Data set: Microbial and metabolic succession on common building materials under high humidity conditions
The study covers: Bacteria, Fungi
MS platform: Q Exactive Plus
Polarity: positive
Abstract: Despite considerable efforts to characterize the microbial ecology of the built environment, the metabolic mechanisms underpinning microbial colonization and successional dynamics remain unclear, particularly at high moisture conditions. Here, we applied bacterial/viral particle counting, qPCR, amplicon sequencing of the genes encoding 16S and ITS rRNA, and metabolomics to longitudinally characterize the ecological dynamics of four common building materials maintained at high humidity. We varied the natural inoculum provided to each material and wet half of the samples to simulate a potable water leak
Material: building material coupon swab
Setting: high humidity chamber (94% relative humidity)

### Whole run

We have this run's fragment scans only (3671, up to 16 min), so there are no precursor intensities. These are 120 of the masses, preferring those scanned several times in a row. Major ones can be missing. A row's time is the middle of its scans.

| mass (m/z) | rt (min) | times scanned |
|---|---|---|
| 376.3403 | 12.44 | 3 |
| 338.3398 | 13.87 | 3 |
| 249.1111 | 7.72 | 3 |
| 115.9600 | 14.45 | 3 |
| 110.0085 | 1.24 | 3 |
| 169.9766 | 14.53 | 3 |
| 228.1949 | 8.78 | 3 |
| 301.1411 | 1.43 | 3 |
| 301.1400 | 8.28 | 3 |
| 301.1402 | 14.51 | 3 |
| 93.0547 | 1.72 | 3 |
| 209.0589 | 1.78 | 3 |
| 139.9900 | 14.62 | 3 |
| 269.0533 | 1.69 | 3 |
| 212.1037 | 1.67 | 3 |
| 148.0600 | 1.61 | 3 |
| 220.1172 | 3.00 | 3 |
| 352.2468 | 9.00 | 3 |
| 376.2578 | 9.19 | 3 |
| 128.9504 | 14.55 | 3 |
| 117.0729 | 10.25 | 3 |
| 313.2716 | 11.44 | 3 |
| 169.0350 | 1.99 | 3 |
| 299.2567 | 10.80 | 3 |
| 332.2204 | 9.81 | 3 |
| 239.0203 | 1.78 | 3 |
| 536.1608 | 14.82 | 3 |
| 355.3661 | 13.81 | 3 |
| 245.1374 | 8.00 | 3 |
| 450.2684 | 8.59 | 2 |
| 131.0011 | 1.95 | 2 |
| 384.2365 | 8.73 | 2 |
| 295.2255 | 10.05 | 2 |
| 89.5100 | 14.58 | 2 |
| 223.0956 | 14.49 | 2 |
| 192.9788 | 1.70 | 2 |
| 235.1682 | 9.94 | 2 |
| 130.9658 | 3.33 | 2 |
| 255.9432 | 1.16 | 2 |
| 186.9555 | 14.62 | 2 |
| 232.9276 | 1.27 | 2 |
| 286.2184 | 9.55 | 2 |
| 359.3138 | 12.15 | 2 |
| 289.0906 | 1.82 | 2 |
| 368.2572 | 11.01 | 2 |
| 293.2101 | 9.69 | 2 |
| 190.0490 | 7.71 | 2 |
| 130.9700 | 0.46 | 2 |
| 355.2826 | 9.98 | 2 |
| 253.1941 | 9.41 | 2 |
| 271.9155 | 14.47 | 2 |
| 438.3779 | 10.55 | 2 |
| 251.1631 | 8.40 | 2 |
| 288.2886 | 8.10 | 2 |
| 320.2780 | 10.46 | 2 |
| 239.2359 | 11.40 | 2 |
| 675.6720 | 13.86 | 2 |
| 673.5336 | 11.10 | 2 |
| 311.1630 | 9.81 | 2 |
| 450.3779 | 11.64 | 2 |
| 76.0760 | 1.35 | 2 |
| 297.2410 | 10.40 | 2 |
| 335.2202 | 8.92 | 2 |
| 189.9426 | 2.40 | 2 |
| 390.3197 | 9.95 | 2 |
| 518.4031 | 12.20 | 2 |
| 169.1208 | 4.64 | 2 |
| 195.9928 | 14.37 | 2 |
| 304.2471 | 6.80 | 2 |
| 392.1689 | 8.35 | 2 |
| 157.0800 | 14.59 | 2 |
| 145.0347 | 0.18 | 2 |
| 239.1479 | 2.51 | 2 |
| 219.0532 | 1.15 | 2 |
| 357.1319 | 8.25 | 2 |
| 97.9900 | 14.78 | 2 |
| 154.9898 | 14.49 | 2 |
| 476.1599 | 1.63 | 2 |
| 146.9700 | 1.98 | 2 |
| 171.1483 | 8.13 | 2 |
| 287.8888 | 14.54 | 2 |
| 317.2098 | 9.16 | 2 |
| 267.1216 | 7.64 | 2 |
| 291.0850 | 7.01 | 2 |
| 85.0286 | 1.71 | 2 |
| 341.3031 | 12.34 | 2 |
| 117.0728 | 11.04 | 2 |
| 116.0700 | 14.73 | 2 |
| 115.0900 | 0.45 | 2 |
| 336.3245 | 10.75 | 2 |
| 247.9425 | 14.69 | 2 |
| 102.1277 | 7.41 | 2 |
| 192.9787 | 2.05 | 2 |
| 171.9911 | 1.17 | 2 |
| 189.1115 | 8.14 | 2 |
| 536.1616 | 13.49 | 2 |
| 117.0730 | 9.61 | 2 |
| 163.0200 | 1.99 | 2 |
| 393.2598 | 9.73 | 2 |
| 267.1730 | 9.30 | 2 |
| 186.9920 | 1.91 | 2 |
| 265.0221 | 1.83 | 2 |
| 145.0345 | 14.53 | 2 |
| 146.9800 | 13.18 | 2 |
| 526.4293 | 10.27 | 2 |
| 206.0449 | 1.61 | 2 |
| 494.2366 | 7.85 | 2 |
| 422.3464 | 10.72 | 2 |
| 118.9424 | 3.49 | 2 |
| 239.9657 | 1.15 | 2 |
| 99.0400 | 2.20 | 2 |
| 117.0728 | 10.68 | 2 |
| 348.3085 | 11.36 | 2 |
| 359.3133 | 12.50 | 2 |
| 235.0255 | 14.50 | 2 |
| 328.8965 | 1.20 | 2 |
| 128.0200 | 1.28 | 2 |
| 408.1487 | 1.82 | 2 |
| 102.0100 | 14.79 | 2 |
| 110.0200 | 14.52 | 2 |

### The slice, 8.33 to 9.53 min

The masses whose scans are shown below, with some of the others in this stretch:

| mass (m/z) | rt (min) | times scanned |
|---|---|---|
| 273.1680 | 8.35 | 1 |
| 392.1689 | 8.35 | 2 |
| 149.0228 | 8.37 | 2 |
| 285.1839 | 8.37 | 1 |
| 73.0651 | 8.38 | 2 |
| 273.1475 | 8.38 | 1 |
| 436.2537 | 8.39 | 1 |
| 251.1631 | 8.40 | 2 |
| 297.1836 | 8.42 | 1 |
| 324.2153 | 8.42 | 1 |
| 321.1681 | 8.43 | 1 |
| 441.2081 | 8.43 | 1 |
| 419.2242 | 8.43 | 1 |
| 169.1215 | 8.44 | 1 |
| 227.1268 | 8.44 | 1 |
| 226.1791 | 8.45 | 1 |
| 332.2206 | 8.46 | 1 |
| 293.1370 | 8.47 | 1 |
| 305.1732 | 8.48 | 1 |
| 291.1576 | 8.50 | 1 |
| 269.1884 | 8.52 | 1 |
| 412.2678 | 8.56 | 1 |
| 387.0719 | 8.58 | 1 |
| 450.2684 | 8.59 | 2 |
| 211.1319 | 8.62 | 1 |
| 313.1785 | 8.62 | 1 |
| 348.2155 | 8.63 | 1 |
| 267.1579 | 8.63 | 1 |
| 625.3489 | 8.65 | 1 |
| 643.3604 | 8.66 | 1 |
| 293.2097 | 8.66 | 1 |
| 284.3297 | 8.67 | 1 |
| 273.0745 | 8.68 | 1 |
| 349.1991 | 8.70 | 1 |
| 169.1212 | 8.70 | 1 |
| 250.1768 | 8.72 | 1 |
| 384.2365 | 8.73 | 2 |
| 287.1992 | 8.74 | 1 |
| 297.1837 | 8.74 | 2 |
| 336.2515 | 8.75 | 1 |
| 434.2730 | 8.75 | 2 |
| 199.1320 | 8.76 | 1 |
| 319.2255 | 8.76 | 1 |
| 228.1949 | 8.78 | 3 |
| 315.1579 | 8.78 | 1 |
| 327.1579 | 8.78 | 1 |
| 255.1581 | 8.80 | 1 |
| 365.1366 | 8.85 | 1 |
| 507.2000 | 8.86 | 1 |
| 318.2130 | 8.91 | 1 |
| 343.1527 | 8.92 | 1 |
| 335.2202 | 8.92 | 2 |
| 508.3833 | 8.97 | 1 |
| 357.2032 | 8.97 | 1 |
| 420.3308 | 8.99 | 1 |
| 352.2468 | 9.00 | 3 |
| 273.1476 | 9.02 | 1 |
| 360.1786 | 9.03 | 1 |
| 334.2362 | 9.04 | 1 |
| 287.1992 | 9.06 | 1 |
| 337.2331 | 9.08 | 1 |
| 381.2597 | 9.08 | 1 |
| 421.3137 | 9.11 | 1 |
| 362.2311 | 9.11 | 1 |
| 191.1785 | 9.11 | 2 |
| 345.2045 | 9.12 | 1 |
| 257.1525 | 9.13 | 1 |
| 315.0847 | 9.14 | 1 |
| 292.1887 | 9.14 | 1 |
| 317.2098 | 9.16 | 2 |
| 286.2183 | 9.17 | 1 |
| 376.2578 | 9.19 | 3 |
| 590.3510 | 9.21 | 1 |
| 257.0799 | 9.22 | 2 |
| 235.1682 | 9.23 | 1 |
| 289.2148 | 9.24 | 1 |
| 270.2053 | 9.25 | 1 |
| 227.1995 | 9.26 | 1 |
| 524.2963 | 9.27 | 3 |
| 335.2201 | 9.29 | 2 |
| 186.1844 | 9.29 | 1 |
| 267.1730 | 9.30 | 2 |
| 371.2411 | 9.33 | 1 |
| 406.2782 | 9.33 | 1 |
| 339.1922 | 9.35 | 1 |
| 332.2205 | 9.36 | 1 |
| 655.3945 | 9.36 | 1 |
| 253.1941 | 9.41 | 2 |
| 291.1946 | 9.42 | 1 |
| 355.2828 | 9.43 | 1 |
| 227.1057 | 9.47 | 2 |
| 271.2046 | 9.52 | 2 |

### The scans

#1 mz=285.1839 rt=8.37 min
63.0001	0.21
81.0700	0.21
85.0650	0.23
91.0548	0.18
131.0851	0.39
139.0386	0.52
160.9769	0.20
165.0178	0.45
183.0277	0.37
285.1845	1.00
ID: The ion is C19H25O2+. (p = 0.91).
Annotated peaks: 285.1845 C19H25O2+ (precursor); 131.0851 C10H11+; 91.0548 C7H7+; 85.0650 C5H9O+; 81.0700 C6H9+

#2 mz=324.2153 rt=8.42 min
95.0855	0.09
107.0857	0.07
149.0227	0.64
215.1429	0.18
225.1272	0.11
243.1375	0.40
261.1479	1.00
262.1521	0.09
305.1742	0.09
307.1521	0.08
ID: C18H30NO4+; most likely C18H26O4 as [M+NH4]+. No structure assigned. (p = 0.86).
Annotated peaks: 261.1479 C16H21O3+; 243.1375 C16H19O2+; 225.1272 C16H17O+; 215.1429 C15H19O+; 149.0227 C8H5O3+; 107.0857 C8H11+; 95.0855 C7H11+

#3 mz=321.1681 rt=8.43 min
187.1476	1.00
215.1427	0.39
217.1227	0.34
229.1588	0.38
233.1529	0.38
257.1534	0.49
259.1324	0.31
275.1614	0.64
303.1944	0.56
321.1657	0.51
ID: Losses from the precursor: CH2O2 + H2O to 257.1534.

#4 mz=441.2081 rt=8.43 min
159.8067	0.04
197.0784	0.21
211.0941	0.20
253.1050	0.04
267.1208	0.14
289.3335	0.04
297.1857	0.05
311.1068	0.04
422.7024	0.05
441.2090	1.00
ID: Tentative composition C20H34NaO9+.
Annotated peaks: 441.2090 C20H34NaO9+ (precursor); 211.0941 C9H16NaO4+; 197.0784 C8H14NaO4+

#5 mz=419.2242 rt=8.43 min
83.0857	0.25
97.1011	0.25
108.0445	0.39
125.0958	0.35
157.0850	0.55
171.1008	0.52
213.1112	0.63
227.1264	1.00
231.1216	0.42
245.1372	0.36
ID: Tentative composition C20H35O9+.
Annotated peaks: 245.1372 C12H21O5+; 231.1216 C11H19O5+; 227.1264 C12H19O4+; 213.1112 C11H17O4+; 171.1008 C9H15O3+; 157.0850 C8H13O3+; 125.0958 C8H13O+; 97.1011 C7H13+; 83.0857 C6H11+

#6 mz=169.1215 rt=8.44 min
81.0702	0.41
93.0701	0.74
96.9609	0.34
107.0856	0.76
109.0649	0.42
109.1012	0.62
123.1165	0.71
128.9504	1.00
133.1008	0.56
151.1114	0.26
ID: C10H17O2+; most likely C10H16O2 as [M+H]+. No structure assigned. (p = 0.96).
Annotated peaks: 151.1114 C10H15O+; 133.1008 C10H13+; 123.1165 C9H15+; 109.1012 C8H13+; 109.0649 C7H9O+; 107.0856 C8H11+; 93.0701 C7H9+; 81.0702 C6H9+

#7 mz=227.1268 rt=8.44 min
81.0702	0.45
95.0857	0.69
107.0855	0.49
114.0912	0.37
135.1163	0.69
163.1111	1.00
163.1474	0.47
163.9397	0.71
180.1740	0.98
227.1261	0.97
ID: Tentative composition C12H19O4+. May be an in-source fragment. (p = 0.64).
Annotated peaks: 227.1261 C12H19O4+ (precursor); 163.1111 C11H15O+; 135.1163 C10H15+; 107.0855 C8H11+; 95.0857 C7H11+; 81.0702 C6H9+

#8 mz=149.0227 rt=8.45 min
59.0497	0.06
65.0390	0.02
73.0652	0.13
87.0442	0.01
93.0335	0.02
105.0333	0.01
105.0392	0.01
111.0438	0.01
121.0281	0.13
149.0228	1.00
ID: The ion is C8H5O3+.

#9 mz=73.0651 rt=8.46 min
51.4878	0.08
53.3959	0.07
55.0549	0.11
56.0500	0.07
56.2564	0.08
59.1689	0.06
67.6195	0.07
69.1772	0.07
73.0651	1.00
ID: C4H9O+; most likely C4H8O as [M+H]+. No structure assigned.

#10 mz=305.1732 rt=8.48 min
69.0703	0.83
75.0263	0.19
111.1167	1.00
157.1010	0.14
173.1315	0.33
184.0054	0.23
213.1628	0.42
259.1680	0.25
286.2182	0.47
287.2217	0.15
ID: C18H25O4+; most likely C18H24O4 as [M+H]+. No structure assigned. (p = 0.86).
Annotated peaks: 259.1680 C17H23O2+; 213.1628 C16H21+; 173.1315 C13H17+; 157.1010 C12H13+; 111.1167 C8H15+; 69.0703 C5H9+

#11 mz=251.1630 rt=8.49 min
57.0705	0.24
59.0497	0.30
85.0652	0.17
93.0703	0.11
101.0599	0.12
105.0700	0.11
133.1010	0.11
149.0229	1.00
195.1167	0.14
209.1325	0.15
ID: C15H23O3+; most likely C15H22O3 as [M+H]+. No structure assigned.

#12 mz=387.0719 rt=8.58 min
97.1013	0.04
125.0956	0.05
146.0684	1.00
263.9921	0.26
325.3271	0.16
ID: [M+Na]+ of C15H16N4O5S, probably COC(=O)c1ccccc1S(=O)(=O)NC(=O)Nc1nc(C)cc(C)n1. (p = 0.77). Likely class: Organonitrogen compounds.
Possible structures for C15H16N4O5S [M+Na]+ (probability): COC(=O)c1ccccc1S(=O)(=O)NC(=O)Nc1nc(C)cc(C)n1 (77%); none of these (23%)
Annotated peaks: 146.0684 C6H9N3Na+; 125.0956 C8H13O+; 97.1013 C7H13+

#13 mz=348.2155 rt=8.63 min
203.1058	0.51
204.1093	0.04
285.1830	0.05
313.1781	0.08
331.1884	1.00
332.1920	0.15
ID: C20H30NO4+; most likely C20H26O4 as [M+NH4]+. No structure assigned. (p = 0.99).
Possible structures for C20H26O4 [M+NH4]+ (probability): 15-Hydroxy-7-oxodehydroabietic acid, CC(C)(O)c1ccc2c(c1)C(=O)CC1C(C)(C(=O)O)CCCC21C (17%); none of these (83%)
Annotated peaks: 331.1884 C20H27O4+; 313.1781 C20H25O3+; 285.1830 C19H25O2+; 203.1058 C13H15O2+

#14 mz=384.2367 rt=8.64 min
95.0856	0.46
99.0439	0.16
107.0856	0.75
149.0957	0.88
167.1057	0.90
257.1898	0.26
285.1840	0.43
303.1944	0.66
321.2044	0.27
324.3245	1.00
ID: C20H34NO6+; most likely C20H30O6 as [M+NH4]+. No structure assigned. (p = 0.97).
Annotated peaks: 321.2044 C19H29O4+; 303.1944 C19H27O3+; 285.1840 C19H25O2+; 257.1898 C18H25O+; 167.1057 C10H15O2+; 149.0957 C10H13O+; 107.0856 C8H11+; 99.0439 C5H7O2+; 95.0856 C7H11+

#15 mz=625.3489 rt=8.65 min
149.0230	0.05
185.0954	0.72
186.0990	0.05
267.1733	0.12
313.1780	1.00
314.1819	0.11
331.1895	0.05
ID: The ion is C40H49O6+. (p = 0.97).
Annotated peaks: 331.1895 C20H27O4+; 313.1780 C20H25O3+; 267.1733 C19H23O+; 185.0954 C13H13O+; 149.0230 C8H5O3+

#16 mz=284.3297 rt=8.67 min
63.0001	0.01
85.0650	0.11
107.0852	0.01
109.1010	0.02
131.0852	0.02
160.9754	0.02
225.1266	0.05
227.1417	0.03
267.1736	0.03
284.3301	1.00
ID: Tentative composition C19H42N+. A better scan would help confirm this.

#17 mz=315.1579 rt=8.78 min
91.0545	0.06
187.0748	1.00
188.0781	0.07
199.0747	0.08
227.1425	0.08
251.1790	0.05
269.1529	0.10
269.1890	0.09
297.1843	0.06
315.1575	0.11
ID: C19H23O4+; most likely C19H22O4 as [M+H]+. No structure assigned. (p = 0.91).
Possible structures for C19H22O4 [M+H]+ (probability): CC(=O)c1ccc2c(c1)C(=O)CC1C(C)(C(=O)O)CCCC21C (43%); none of these (57%)
Annotated peaks: 315.1575 C19H23O4+ (precursor); 269.1529 C18H21O2+; 227.1425 C16H19O+; 199.0747 C13H11O2+; 187.0748 C12H11O2+; 91.0545 C7H7+

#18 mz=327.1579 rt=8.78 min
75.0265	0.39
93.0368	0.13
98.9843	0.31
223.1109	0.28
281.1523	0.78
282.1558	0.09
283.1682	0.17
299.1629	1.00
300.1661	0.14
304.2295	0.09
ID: The ion is C20H23O4+. (p = 0.99).
Possible structures (probability): CC12CCCC3(C)C1=C(OC2=O)C(=O)c1cc(C(C)(C)O)ccc13 as [M+H]+ (32%); Cc1cc(=O)c(C)c2c3c1CC1C4CC(C)C(CC2)(C(=O)O4)C31O as [M+H]+ (5%); Cc1c2c3c(cc(=O)c1C)CCC14C(=O)OC(CC1C)C(C2)C34O as [M+H]+ (5%); CC1(C(=O)O)CCCC2(C)C1=C(O)C(=O)c1cc(C(C)(C)O)ccc12 as [M+H-H2O]+ (4%); none of these (54%)
Annotated peaks: 299.1629 C19H23O3+; 283.1682 C19H23O2+; 281.1523 C19H21O2+; 223.1109 C16H15O+

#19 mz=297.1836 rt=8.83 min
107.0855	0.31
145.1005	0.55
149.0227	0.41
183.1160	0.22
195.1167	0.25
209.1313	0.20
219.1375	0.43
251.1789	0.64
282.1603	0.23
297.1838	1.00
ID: Tentative composition C20H25O2+. A better scan would help confirm this. (p = 0.85).
Annotated peaks: 297.1838 C20H25O2+ (precursor); 282.1603 C19H22O2+•; 251.1789 C19H23+; 219.1375 C14H19O2+; 209.1313 C16H17+; 195.1167 C15H15+; 183.1160 C14H15+; 145.1005 C11H13+; 107.0855 C8H11+

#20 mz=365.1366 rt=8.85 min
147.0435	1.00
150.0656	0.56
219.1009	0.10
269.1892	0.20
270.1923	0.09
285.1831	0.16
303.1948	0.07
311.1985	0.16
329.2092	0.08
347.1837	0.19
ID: Tentative composition C20H22NaO5+. This ion alone may not settle the call. (p = 0.65).
Annotated peaks: 219.1009 C13H15O3+; 147.0435 C9H7O2+

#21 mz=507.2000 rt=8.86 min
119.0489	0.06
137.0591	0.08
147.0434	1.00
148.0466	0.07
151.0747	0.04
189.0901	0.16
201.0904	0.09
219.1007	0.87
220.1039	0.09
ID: Lariciresinol p-coumarate, C29H30O8, [M+H]+, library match (level 2). SMILES COc1cc(CC2COC(c3ccc(O)c(OC)c3)C2COC(=O)C=Cc2ccc(O)cc2)ccc1O Regioisomers cannot be ruled out by MS2.
Annotated peaks: 219.1007 C13H15O3+; 201.0904 C13H13O2+; 189.0901 C12H13O2+; 151.0747 C9H11O2+; 147.0434 C9H7O2+ coumaroyl acylium; 137.0591 C8H9O2+ from *Cc1ccc(O)c(OC)c1; 119.0489 C8H7O+ from *C=Cc1ccc(O)cc1

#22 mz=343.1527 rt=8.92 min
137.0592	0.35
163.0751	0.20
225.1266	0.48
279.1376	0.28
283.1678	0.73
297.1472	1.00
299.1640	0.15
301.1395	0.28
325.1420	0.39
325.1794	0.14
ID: The ion is C20H23O5+. (p = 0.99).
Annotated peaks: 325.1420 C20H21O4+; 299.1640 C19H23O3+; 297.1472 C19H21O3+; 279.1376 C19H19O2+; 225.1266 C16H17O+; 163.0751 C10H11O2+; 137.0592 C8H9O2+

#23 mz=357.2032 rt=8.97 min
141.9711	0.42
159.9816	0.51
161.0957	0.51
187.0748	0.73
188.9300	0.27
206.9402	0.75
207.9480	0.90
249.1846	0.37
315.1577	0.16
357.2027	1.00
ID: Tentative composition C20H30NaO4+. A better scan would help confirm this.

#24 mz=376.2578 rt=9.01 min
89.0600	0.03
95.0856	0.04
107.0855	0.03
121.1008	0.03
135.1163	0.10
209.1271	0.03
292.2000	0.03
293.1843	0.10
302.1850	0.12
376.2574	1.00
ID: C21H34N3O3+; most likely C21H33N3O3 as [M+H]+. No structure assigned. (p = 0.96).
Possible structures for C21H33N3O3 [M+H]+ (probability): CC(C)(C)C(=O)Nc1cc(NC(=O)C(C)(C)C)cc(NC(=O)C(C)(C)C)c1 (39%); N-[3,5-bis(2-methylbutanoylamino)phenyl]-2-methylbutanamide, CCC(C)C(=O)Nc1cc(NC(=O)C(C)CC)cc(NC(=O)C(C)CC)c1 (5%); none of these (56%)
Annotated peaks: 376.2574 C21H34N3O3+ (precursor); 302.1850 C17H24N3O2+; 293.1843 C16H25N2O3+; 292.2000 C16H26N3O2+; 209.1271 C11H17N2O2+; 135.1163 C10H15+; 121.1008 C9H13+; 107.0855 C8H11+; 95.0856 C7H11+

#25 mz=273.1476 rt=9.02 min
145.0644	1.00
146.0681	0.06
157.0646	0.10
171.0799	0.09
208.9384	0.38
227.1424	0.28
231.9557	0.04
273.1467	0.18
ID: [M+H]+ of C17H20O3; best candidate, uncertain: CC1(C(=O)O)CCCC2(C)c3ccccc3C(=O)CC12. (p = 0.51). Likely class: Prenol lipids.
Possible structures for C17H20O3 [M+H]+ (probability): CC1(C(=O)O)CCCC2(C)c3ccccc3C(=O)CC12 (51%); CC1(C(=O)O)CCCC2(C)c3ccccc3CC(=O)C12 (7%); none of these (42%)
Annotated peaks: 273.1467 C17H21O3+ (precursor); 227.1424 C16H19O+; 171.0799 C12H11O+; 157.0646 C11H9O+; 145.0644 C10H9O+

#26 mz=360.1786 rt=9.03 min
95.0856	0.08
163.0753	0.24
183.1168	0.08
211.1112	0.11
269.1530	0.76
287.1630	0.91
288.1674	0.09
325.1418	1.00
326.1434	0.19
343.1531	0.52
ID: C20H26NO5+; most likely C20H22O5 as [M+NH4]+. No structure assigned. (p = 0.98).
Annotated peaks: 343.1531 C20H23O5+; 325.1418 C20H21O4+; 287.1630 C18H23O3+; 269.1530 C18H21O2+; 211.1112 C15H15O+; 183.1168 C14H15+; 163.0753 C10H11O2+; 95.0856 C7H11+

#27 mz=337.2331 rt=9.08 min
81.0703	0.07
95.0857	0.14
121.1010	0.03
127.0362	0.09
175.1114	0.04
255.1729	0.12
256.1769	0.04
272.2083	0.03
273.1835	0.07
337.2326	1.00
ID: Tentative composition C18H34NaO4+. A better scan would help confirm this. (p = 0.72).
Annotated peaks: 337.2326 C18H34NaO4+ (precursor); 175.1114 C12H15O+; 127.0362 C4H8NaO3+; 121.1010 C9H13+; 95.0857 C7H11+; 81.0703 C6H9+

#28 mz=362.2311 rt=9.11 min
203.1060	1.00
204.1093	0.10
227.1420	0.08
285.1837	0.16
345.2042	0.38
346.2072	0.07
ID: C21H32NO4+; most likely C21H28O4 as [M+NH4]+. No structure assigned. (p = 0.99).
Possible structures for C21H28O4 [M+NH4]+ (probability): COC(=O)C1(C)CCCC2(C)c3cc(OC)c(C(C)=O)cc3CCC12 (19%); Methyl 15-hydroxy-7-oxodehydroabietate, COC(=O)C1(C)CCCC2(C)c3ccc(C(C)(C)O)cc3C(=O)CC12 (13%); COC(=O)C1(C)CCCC2(C)c3cc(O)c(C(C)C)cc3C(=O)CC12 (5%); none of these (63%)
Annotated peaks: 345.2042 C21H29O4+; 285.1837 C19H25O2+; 227.1420 C16H19O+; 203.1060 C13H15O2+

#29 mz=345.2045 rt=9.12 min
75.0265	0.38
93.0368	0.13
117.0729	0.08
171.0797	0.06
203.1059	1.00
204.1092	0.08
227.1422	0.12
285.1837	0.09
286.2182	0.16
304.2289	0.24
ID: Comes out with scan 28, and together they fit one molecule, C21H28O4, as [M+NH4]+ there and [M+H]+ here. That would make the ion C21H29O4+.
Possible structures for C21H28O4 [M+H]+ (probability): Methyl 15-hydroxy-7-oxodehydroabietate, COC(=O)C1(C)CCCC2(C)c3ccc(C(C)(C)O)cc3C(=O)CC12 (44%); COC(=O)C1(C)CCCC2(C)c3cc(OC)c(C(C)=O)cc3CCC12 (10%); COC(=O)C1(C)CCCC2(C)c3cc(O)c(C(C)C)cc3C(=O)CC12 (5%); none of these (41%)
Annotated peaks: 285.1837 C19H25O2+; 227.1422 C16H19O+; 203.1059 C13H15O2+; 171.0797 C12H11O+

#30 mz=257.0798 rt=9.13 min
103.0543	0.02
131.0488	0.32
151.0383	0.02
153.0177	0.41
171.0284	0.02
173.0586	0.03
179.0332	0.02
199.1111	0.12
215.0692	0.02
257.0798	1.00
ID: Neutral formula C15H12O4 ([M+H]+); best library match Pinocembrin, SMILES O=C1CC(c2ccccc2)Oc2cc(O)cc(O)c21.
Annotated peaks: 257.0798 C15H13O4+ (precursor); 215.0692 C13H11O3+; 179.0332 C9H7O4+ from *C1CC(=O)c2c(O)cc(O)cc2O1; 173.0586 C11H9O2+; 153.0177 C7H5O4+; 151.0383 C8H7O3+; 131.0488 C9H7O+; 103.0543 C8H7+

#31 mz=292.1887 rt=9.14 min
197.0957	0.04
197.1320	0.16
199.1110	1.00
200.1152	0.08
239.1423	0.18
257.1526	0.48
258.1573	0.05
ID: C17H26NO3+; most likely C17H22O3 as [M+NH4]+. No structure assigned. (p = 0.98).
Annotated peaks: 257.1526 C17H21O2+; 239.1423 C17H19O+; 199.1110 C14H15O+; 197.1320 C15H17+; 197.0957 C14H13O+

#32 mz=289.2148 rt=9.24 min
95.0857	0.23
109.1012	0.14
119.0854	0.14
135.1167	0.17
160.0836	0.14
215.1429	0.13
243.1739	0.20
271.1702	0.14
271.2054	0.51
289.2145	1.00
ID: The ion is C19H29O2+. (p = 1.00).
Annotated peaks: 289.2145 C19H29O2+ (precursor); 271.2054 C19H27O+; 243.1739 C17H23O+; 215.1429 C15H19O+; 135.1167 C10H15+; 119.0854 C9H11+; 109.1012 C8H13+; 95.0857 C7H11+

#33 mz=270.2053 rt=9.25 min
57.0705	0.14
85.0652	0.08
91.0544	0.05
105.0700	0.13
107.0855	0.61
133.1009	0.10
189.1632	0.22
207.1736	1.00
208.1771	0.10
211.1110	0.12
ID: C15H28NO3+; most likely C15H24O3 as [M+NH4]+. No structure assigned. (p = 0.98).
Annotated peaks: 207.1736 C14H23O+; 189.1632 C14H21+; 133.1009 C10H13+; 107.0855 C8H11+; 105.0700 C8H9+; 91.0544 C7H7+; 85.0652 C5H9O+; 57.0705 C4H9+

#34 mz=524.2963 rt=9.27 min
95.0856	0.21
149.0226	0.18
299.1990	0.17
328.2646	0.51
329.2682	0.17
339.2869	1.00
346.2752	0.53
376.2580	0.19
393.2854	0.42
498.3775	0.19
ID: Tentatively the lipid LPS 18:1 (C24H46NO9P, [M+H]+). (p = 0.58).
Annotated peaks: 376.2580 C23H36O4+•; 346.2752 C22H36NO2+; 339.2869 C21H39O3+; 328.2646 C22H34NO+; 299.1990 C13H32O5P+; 149.0226 C8H5O3+; 95.0856 C7H11+

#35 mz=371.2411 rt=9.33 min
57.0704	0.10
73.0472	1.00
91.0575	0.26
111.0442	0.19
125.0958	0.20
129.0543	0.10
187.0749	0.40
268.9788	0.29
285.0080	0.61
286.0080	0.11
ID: Fragments with one fitting formula: 111.0442 C6H7O2+, 57.0704 C4H9+.

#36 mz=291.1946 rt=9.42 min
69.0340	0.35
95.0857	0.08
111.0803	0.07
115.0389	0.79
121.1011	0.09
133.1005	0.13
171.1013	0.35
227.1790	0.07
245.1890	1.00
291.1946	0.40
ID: The ion is C18H27O3+. (p = 1.00).
Annotated peaks: 291.1946 C18H27O3+ (precursor); 245.1890 C17H25O+; 227.1790 C17H23+; 171.1013 C9H15O3+; 133.1005 C10H13+; 121.1011 C9H13+; 115.0389 C5H7O3+; 111.0803 C7H11O+; 95.0857 C7H11+; 69.0340 C4H5O+

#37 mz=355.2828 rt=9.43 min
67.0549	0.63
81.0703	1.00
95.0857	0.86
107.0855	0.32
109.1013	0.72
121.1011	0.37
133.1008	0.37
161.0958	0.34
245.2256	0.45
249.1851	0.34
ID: C21H39O4+; most likely C21H38O4 as [M+H]+. No structure assigned. (p = 0.91).
Annotated peaks: 245.2256 C18H29+; 161.0958 C11H13O+; 133.1008 C10H13+; 121.1011 C9H13+; 109.1013 C8H13+; 107.0855 C8H11+; 95.0857 C7H11+; 81.0703 C6H9+; 67.0549 C5H7+

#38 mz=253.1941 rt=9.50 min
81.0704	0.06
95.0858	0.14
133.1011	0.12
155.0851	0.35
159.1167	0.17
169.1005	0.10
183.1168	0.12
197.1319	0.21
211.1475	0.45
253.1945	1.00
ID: The ion is C19H25+. (p = 1.00).
Annotated peaks: 253.1945 C19H25+ (precursor); 211.1475 C16H19+; 197.1319 C15H17+; 183.1168 C14H15+; 169.1005 C13H13+; 159.1167 C12H15+; 155.0851 C12H11+; 133.1011 C10H13+; 95.0858 C7H11+; 81.0704 C6H9+

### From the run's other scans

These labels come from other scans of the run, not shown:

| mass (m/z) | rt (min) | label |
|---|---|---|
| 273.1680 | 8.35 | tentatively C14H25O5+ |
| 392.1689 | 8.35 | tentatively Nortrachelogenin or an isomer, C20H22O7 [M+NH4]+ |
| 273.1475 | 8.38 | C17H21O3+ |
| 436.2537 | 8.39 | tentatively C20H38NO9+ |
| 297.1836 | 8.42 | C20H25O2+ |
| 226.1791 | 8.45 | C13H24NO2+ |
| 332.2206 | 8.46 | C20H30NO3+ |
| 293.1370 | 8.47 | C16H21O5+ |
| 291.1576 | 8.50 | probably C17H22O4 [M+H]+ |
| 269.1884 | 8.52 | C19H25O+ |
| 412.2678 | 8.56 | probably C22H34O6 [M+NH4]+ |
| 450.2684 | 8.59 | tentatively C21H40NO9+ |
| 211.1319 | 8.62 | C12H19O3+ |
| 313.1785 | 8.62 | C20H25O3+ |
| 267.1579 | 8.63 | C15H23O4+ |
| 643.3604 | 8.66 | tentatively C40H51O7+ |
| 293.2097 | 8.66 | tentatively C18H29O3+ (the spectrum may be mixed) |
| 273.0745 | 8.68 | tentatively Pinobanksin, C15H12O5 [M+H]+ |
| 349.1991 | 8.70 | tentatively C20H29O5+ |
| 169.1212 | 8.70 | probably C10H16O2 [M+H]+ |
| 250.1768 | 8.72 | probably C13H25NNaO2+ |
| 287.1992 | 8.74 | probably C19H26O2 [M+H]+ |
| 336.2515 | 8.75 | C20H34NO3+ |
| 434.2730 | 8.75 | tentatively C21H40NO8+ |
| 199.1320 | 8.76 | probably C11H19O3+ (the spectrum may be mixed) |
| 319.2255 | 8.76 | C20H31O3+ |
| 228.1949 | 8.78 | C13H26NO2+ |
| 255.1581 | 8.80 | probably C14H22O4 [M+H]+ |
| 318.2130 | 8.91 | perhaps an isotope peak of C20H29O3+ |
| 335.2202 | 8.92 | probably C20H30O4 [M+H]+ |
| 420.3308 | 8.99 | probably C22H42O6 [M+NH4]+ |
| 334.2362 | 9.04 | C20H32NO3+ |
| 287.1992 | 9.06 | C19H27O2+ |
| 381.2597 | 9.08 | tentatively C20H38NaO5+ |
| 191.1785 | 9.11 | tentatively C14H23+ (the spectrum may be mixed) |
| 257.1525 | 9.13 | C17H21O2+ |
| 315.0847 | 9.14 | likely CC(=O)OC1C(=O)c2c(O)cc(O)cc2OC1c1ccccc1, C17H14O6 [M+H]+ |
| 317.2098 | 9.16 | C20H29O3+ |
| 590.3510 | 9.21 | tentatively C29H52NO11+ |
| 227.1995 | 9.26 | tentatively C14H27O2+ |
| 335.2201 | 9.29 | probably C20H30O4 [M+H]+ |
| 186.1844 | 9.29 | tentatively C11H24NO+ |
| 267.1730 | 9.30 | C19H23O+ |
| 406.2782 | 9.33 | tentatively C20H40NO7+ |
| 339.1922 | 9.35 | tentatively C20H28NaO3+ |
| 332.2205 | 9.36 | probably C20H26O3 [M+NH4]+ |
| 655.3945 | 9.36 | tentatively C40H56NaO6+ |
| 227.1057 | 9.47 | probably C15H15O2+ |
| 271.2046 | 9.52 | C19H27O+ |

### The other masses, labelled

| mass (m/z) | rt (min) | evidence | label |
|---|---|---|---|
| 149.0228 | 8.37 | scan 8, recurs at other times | probably C8H5O3+ (perhaps background, or a peak's tail) |
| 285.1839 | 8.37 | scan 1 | C19H25O2+ |
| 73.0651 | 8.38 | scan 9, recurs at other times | probably C4H8O [M+H]+ (perhaps background, or a peak's tail) |
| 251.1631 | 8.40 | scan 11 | probably C15H22O3 [M+H]+ |
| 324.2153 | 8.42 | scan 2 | probably C18H26O4 [M+NH4]+ |
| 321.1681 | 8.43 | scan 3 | not assigned |
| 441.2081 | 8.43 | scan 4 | tentatively C20H34NaO9+ |
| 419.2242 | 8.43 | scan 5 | tentatively C20H35O9+ |
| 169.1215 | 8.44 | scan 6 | probably C10H16O2 [M+H]+ |
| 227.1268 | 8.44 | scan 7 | tentatively C12H19O4+ |
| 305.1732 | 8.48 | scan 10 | probably C18H24O4 [M+H]+ |
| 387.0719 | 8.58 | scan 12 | likely COC(=O)c1ccccc1S(=O)(=O)NC(=O)Nc1nc(C)cc(C)n1, C15H16N4O5S [M+Na]+ |
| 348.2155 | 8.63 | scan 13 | probably C20H26O4 [M+NH4]+ |
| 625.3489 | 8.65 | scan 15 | C40H49O6+ |
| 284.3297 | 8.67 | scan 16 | tentatively C19H42N+ |
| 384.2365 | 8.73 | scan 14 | probably C20H30O6 [M+NH4]+ |
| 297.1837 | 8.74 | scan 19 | tentatively C20H25O2+ |
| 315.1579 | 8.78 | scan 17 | probably C19H22O4 [M+H]+ |
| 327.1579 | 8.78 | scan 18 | C20H23O4+ |
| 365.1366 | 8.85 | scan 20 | tentatively C20H22NaO5+ |
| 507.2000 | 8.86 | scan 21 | putatively Lariciresinol p-coumarate, C29H30O8 [M+H]+ |
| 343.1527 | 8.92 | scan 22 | C20H23O5+ |
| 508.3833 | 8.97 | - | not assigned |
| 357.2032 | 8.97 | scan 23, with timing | probably [M+Na]+ of the molecule that gives 335.2202 (C20H30O4) |
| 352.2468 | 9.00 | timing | probably [M+NH4]+ of the molecule that gives 335.2202 (C20H30O4) |
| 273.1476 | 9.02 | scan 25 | tentatively CC1(C(=O)O)CCCC2(C)c3ccccc3C(=O)CC12, C17H20O3 [M+H]+ |
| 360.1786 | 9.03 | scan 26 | probably C20H22O5 [M+NH4]+ |
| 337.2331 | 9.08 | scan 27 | tentatively C18H34NaO4+ |
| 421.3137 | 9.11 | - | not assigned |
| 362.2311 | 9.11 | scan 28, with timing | probably [M+NH4]+ of the molecule that gives 345.2045 (C21H28O4) |
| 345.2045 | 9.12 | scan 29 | probably C21H28O4 [M+H]+ |
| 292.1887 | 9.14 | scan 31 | probably C17H22O3 [M+NH4]+ |
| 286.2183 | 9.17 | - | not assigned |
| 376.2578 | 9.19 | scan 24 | probably C21H33N3O3 [M+H]+ |
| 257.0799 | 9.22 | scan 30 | putatively Pinocembrin, C15H12O4 [M+H]+ |
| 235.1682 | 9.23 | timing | probably [M+H-H2O]+ of the molecule that gives 270.2053 (C15H24O3) |
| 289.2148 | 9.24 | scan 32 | C19H29O2+ |
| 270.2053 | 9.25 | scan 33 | probably C15H24O3 [M+NH4]+ |
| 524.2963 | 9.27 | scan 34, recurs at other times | tentatively LPS 18:1, C24H46NO9P [M+H]+ (perhaps background, or a peak's tail) |
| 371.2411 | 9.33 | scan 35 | not assigned |
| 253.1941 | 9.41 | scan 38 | C19H25+ |
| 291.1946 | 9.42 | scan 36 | C18H27O3+ |
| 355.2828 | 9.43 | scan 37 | probably C21H38O4 [M+H]+ |

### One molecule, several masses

- At 8.92 min, 3 masses probably come from one molecule, C20H30O4: 335.2202 [M+H]+, 357.2032 [M+Na]+ and 352.2468 [M+NH4]+.
- At 9.12 min, 2 masses probably come from one molecule, C21H28O4: 345.2045 [M+H]+ and 362.2311 [M+NH4]+.
- At 9.25 min, 2 masses probably come from one molecule, C15H24O3: 270.2053 [M+NH4]+ and 235.1682 [M+H-H2O]+.